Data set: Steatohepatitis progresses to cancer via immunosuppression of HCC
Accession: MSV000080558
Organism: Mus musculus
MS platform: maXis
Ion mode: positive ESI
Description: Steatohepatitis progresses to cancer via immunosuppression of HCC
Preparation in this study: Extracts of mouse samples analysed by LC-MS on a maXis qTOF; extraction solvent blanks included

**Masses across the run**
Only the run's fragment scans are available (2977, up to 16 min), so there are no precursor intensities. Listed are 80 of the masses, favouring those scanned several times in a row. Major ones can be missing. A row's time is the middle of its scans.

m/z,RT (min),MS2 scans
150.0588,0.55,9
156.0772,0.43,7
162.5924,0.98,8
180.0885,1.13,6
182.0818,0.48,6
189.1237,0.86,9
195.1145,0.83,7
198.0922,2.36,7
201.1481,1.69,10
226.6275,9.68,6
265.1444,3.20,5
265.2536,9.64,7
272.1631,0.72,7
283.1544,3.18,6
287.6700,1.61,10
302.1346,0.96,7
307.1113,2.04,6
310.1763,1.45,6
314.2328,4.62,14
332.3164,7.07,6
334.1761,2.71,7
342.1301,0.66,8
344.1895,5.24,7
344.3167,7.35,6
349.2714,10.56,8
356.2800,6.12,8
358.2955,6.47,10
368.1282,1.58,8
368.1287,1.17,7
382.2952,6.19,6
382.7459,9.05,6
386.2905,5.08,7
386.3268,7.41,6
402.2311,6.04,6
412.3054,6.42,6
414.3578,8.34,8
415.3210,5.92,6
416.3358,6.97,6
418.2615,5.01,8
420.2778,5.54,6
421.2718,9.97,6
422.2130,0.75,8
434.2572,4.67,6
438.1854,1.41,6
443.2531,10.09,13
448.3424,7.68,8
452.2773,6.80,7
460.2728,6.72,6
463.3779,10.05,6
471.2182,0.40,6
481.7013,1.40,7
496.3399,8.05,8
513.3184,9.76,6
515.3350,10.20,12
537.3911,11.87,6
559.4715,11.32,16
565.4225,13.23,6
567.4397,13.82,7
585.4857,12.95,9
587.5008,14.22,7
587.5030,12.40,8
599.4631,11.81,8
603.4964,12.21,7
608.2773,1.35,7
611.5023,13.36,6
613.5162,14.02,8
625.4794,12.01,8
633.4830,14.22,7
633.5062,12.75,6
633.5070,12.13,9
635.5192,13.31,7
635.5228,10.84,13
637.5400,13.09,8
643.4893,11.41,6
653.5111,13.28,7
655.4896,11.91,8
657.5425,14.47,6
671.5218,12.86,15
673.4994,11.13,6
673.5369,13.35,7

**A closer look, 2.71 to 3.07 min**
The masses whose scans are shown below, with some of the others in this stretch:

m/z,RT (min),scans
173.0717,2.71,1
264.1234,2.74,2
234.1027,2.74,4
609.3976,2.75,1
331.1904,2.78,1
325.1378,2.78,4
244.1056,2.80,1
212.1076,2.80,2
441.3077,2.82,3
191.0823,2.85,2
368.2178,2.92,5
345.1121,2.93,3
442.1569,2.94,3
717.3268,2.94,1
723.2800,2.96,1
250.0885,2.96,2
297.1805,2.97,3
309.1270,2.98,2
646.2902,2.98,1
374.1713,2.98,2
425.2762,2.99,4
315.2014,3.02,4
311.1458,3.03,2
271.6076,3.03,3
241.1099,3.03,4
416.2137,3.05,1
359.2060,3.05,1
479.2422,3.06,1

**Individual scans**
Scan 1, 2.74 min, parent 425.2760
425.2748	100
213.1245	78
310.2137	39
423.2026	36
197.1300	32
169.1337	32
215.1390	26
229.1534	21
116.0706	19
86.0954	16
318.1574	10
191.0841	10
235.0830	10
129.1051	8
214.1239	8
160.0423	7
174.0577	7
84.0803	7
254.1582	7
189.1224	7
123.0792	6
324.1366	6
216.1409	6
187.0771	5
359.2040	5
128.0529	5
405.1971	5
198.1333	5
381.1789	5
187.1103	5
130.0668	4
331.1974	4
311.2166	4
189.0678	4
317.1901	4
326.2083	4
C21H37N4O5+; most likely C21H36N4O5 as [M+H]+. No structure assigned.
Fragment ions: 425.2748 = precursor; 331.1974 = C14H27N4O5+ (C7H10 lost); 326.2083 = C16H28N3O4+ (C5H9NO lost); 310.2137 = C16H28N3O3+ (C5H9NO2 lost); 235.0830 = C12H13NO4+•; 229.1534 = C11H21N2O3+ (C10H16N2O2 lost); 215.1390 = C10H19N2O3+; 214.1239 = C14H16NO+; 213.1245 = C10H17N2O3+; 197.1300 = C10H17N2O2+; 189.1224 = C8H17N2O3+; 169.1337 = C9H17N2O+; 116.0706 = C5H10NO2+; 84.0803 = C5H10N+

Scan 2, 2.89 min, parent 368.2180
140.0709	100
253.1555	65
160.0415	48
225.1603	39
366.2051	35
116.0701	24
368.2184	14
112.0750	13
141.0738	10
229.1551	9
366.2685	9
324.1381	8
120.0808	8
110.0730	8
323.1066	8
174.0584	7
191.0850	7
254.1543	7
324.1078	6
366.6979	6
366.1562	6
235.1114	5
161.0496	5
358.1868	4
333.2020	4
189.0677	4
C18H30N3O5+; most likely C18H29N3O5 as [M+H]+. No structure assigned.
Fragment ions: 368.2184 = precursor; 254.1543 = C17H20NO+; 253.1555 = C13H21N2O3+ (C5H9NO2 lost); 235.1114 = C17H15O+; 229.1551 = C11H21N2O3+ (C7H9NO2 lost); 225.1603 = C12H21N2O2+ (C6H9NO3 lost); 191.0850 = C15H11+; 140.0709 = C7H10NO2+; 120.0808 = C8H10N+; 116.0701 = C5H10NO2+; 112.0750 = C6H10NO+
Candidates for C18H29N3O5 [M+H]+, with the chance of each: CCC(C)C(NC(=O)C1CCCN1C(C)=O)C(=O)N1CCCC1C(=O)O (in silico), p=0.06; CC(=O)N1CCCC1C(=O)NC(CC(C)C)C(=O)N1CCCC1C(=O)O (in silico), p=0.05; other, p=0.89

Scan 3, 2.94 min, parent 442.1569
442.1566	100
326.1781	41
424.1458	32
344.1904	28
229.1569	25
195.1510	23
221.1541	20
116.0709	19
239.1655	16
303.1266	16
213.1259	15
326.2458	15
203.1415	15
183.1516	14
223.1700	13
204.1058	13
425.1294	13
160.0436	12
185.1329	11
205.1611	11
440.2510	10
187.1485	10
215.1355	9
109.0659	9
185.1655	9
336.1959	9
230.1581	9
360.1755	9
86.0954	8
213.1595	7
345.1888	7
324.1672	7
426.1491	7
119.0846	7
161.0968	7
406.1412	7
Formula C21H29N3O3S ([M+K]+), rings plus double bonds: 9. No structure assigned.
Fragment ions: 442.1566 = precursor; 425.1294 = C21H26KN2O3S+ (NH3 lost); 424.1458 = C21H27KN3O2S+ (H2O lost); 360.1755 = C19H26N3O2S+ (C2H3KO lost); 344.1904 = C20H28N2OS+•; 336.1959 = C20H29KN2+•; 326.1781 = C17H28NO3S+ (C4HKN2 lost); 303.1266 = C18H20KN2+ (C3H9NO3S lost); 239.1655 = C14H23O3+; 229.1569 = C14H19N3+•; 223.1700 = C14H23O2+; 221.1541 = C14H21O2+; 213.1595 = C11H21N2O2+; 213.1259 = C10H22KO2+; 204.1058 = C9H18NO2S+; 203.1415 = C12H17N3+•; 195.1510 = C11H24K+; 187.1485 = C14H19+; 185.1655 = C10H21N2O+; 185.1329 = C14H17+; 161.0968 = C11H13O+; 160.0436 = C6H10NO2S+; 119.0846 = C9H11+; 116.0709 = C5H10NO2+; 109.0659 = C7H9O+

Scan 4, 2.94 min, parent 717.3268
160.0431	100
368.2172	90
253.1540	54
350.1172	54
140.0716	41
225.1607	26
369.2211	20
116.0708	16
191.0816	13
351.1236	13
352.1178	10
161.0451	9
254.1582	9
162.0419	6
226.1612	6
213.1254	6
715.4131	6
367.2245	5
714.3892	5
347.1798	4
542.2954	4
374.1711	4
By mass alone: 140.0716 C7H10NO2+, 116.0708 C5H10NO2+.

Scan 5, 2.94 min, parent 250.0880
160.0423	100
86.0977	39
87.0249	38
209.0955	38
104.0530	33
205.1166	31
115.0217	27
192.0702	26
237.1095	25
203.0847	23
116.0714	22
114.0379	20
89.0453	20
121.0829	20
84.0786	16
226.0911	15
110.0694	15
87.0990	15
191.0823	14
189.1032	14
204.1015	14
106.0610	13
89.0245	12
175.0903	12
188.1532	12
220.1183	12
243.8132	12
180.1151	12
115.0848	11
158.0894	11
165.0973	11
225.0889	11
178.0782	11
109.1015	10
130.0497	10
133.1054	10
By mass alone: 116.0714 C5H10NO2+, 109.1015 C8H13+.

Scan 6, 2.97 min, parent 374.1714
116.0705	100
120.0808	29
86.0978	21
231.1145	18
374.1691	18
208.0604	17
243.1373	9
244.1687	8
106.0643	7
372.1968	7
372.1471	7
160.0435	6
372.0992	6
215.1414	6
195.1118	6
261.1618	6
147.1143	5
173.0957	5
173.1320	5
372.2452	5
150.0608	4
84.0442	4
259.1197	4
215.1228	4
C19H24N3O5+; most likely C19H23N3O5 as [M+H]+. No structure assigned.
Fragment ions: 374.1691 = precursor; 261.1618 = C15H21N2O2+ (C4H3NO3 lost); 244.1687 = C16H22NO+ (C3H2N2O4 lost); 243.1373 = C16H19O2+ (C3H5N3O3 lost); 231.1145 = C13H15N2O2+ (C6H9NO3 lost); 208.0604 = C10H10NO4+ (C9H14N2O lost); 195.1118 = C10H15N2O2+ (C9H9NO3 lost); 173.1320 = C13H17+; 173.0957 = C12H13O+; 120.0808 = C8H10N+; 116.0705 = C5H10NO2+; 106.0643 = C7H8N+; 84.0442 = C4H6NO+
Candidates for C19H23N3O5 [M+H]+, with the chance of each: O=C1CCC(C(=O)NC(Cc2ccccc2)C(=O)N2CCCC2C(=O)O)N1, p=0.20; other, p=0.80

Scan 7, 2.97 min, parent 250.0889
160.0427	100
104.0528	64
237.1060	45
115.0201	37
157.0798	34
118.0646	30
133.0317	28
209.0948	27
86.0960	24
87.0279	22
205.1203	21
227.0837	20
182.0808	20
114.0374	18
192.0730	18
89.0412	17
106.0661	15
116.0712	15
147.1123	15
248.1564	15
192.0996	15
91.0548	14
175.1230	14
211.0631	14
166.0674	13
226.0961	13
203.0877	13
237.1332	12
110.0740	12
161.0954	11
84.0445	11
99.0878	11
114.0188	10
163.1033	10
By mass alone: 118.0646 C8H8N+, 106.0661 C7H8N+, 91.0548 C7H7+, 86.0960 C5H12N+, 84.0445 C4H6NO+.

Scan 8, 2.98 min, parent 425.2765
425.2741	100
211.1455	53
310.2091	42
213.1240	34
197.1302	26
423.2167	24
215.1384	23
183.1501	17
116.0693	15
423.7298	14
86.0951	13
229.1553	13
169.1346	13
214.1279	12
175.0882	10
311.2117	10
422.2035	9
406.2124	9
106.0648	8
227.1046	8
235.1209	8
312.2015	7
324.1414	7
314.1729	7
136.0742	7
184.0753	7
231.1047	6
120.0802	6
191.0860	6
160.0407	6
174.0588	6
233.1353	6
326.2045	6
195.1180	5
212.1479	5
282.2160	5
C21H37N4O5+; most likely C21H36N4O5 as [M+H]+. No structure assigned.
Fragment ions: 425.2741 = precursor; 314.1729 = C14H24N3O5+ (C7H13N lost); 282.2160 = C15H28N3O2+ (C6H9NO3 lost); 235.1209 = C13H17NO3+•; 231.1047 = C17H13N+•; 229.1553 = C11H21N2O3+ (C10H16N2O2 lost); 227.1046 = C13H13N3O+•; 215.1384 = C10H19N2O3+; 213.1240 = C10H17N2O3+; 211.1455 = C11H19N2O2+; 195.1180 = C15H15+; 191.0860 = C15H11+; 184.0753 = C12H10NO+; 183.1501 = C10H19N2O+; 169.1346 = C9H17N2O+; 120.0802 = C8H10N+; 106.0648 = C7H8N+
Candidates for C21H36N4O5 [M+H]+, with the chance of each: CC(C)CC(N)C(=O)N1CCCC1C(=O)NC(C(=O)N1CCCC1C(=O)O)C(C)C (in silico), p=0.07; CCC(C)C(N)C(=O)N1CCCC1C(=O)NC(C(=O)N1CCCC1C(=O)O)C(C)C (in silico), p=0.05; other, p=0.88

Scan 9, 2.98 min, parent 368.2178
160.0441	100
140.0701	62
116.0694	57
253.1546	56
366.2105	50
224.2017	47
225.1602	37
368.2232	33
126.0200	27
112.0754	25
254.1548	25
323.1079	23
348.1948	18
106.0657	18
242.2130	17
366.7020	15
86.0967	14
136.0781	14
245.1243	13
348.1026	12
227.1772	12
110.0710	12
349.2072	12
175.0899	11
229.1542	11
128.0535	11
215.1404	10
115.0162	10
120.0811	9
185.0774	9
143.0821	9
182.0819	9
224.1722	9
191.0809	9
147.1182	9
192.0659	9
Best ion formula, uncertain: C18H30N3O5+.

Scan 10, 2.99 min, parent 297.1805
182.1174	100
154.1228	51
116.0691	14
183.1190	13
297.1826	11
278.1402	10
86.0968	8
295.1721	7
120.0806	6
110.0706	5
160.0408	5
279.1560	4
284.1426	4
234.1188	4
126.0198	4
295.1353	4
C15H25N2O4+; most likely C15H24N2O4 as [M+H]+. No structure assigned. This scan alone may not settle the call.
Fragment ions: 297.1826 = precursor; 182.1174 = C10H16NO2+ (C5H9NO2 lost); 154.1228 = C9H16NO+ (C6H9NO3 lost); 120.0806 = C8H10N+ (C7H15NO4 lost); 86.0968 = C5H12N+

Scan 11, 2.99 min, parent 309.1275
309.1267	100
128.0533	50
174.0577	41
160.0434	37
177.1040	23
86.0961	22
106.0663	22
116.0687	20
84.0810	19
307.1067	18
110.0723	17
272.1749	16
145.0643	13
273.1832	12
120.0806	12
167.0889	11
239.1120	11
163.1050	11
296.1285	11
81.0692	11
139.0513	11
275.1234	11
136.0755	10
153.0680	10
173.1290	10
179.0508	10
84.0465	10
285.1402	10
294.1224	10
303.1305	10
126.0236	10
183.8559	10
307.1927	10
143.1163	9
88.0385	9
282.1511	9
[M+H]+ of C15H20N2O3S, probably benzylpenilloic acid, CC1(C)SC(CNC(=O)Cc2ccccc2)NC1C(=O)O.
Fragment ions: 309.1267 = precursor; 174.0577 = C7H12NO2S+ (piece *CC1NC(C(=O)O)C(C)(C)S1); 173.1290 = C8H17N2O2+ (C7H4OS lost); 167.0889 = C10H15S+ (C5H6N2O3 lost); 160.0434 = C6H10NO2S+ (piece *C1NC(C(=O)O)C(C)(C)S1); 145.0643 = C10H9O+ (C5H12N2O2S lost); 139.0513 = C6H7N2O2+ (C9H14OS lost); 136.0755 = C8H10NO+ (piece *NC(=O)Cc1ccccc1); 128.0533 = C6H10NS+ (C9H11NO3 lost); 126.0236 = C5H6N2S+•; 120.0806 = C8H10N+ (C7H11NO3S lost); 106.0663 = C7H8N+; 88.0385 = C3H6NO2+; 86.0961 = C5H12N+; 84.0810 = C5H10N+; 81.0692 = C6H9+
Candidates for C15H20N2O3S [M+H]+, with the chance of each: benzylpenilloic acid, CC1(C)SC(CNC(=O)Cc2ccccc2)NC1C(=O)O, p=0.71; other, p=0.29

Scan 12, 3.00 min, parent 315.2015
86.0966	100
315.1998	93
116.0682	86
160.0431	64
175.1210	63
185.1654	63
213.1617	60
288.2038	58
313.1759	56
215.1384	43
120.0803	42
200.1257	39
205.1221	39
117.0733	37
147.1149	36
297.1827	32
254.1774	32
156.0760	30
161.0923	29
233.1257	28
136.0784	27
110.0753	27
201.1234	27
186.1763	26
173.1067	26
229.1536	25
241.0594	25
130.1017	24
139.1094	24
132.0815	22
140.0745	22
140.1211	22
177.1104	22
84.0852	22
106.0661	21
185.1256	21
By mass alone: 120.0803 C8H10N+, 106.0661 C7H8N+, 86.0966 C5H12N+.

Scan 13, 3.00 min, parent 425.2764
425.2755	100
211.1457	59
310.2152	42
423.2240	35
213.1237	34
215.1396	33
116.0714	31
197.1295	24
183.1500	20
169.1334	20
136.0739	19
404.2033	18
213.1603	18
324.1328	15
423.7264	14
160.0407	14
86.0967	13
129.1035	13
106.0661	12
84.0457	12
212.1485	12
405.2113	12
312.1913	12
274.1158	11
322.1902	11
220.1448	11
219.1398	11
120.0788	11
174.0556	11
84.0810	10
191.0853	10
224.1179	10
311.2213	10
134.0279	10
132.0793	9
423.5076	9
Best ion formula, uncertain: C21H37N4O5+. This scan alone may not settle the call.
Fragment ions: 425.2755 = precursor; 322.1902 = C20H24N3O+; 312.1913 = C15H26N3O4+ (C6H11NO lost); 224.1179 = C14H14N3+; 220.1448 = C12H18N3O+; 215.1396 = C10H19N2O3+; 213.1603 = C11H21N2O2+; 213.1237 = C10H17N2O3+; 211.1457 = C11H19N2O2+; 197.1295 = C10H17N2O2+; 191.0853 = C15H11+; 183.1500 = C10H19N2O+; 174.0556 = C10H8NO2+; 169.1334 = C9H17N2O+; 116.0714 = C5H10NO2+; 106.0661 = C7H8N+; 86.0967 = C5H12N+; 84.0810 = C5H10N+

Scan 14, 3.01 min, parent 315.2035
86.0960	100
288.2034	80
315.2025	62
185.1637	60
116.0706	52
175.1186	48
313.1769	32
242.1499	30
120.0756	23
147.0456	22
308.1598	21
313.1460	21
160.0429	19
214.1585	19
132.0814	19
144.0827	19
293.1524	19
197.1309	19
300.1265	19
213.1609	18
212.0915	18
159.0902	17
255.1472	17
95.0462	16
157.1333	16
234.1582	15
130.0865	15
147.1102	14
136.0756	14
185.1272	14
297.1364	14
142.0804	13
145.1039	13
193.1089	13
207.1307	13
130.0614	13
By mass alone: 132.0814 C9H10N+, 116.0706 C5H10NO2+, 86.0960 C5H12N+.

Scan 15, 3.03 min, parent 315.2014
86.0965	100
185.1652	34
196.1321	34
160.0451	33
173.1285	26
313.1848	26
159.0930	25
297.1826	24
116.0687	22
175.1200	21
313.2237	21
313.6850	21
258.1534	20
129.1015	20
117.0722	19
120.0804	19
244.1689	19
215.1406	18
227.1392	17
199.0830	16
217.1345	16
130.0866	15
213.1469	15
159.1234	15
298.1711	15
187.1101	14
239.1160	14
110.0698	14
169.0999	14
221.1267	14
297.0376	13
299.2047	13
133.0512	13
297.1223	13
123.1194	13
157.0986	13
By mass alone: 159.1234 C6H15N4O+, 120.0804 C8H10N+, 86.0965 C5H12N+. Tentative formulas, best first: C14H27N4O4+ 0.34.

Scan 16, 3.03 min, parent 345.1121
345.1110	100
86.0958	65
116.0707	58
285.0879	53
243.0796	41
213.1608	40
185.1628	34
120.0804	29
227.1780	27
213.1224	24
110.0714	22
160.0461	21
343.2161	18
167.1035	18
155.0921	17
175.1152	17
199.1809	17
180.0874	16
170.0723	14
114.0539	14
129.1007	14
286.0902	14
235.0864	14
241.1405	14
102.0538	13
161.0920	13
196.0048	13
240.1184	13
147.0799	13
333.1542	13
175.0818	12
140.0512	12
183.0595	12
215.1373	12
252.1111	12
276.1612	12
Mass differences fit C6H10O5 to 183.0595. By mass alone: 161.0920 C6H13N2O3+, 120.0804 C8H10N+, 116.0707 C5H10NO2+, 86.0958 C5H12N+.

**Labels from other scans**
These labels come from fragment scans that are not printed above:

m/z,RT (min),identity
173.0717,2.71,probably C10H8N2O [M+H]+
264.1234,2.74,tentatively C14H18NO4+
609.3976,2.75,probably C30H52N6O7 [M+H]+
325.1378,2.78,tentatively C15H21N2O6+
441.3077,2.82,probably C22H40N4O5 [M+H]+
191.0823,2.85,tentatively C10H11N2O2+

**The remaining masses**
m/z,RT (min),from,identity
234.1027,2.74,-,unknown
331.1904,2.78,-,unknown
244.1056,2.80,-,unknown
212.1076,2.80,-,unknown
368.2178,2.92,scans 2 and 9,probably C18H29N3O5 [M+H]+
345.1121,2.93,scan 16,unknown
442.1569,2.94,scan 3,probably C21H29N3O3S [M+K]+
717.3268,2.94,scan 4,unknown
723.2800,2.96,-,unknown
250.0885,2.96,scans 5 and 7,unknown
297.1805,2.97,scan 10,probably C15H24N2O4 [M+H]+
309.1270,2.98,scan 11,"likely benzylpenilloic acid, C15H20N2O3S [M+H]+"
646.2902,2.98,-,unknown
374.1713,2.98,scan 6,probably C19H23N3O5 [M+H]+
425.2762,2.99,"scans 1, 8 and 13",probably C21H36N4O5 [M+H]+
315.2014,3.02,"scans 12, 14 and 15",unknown
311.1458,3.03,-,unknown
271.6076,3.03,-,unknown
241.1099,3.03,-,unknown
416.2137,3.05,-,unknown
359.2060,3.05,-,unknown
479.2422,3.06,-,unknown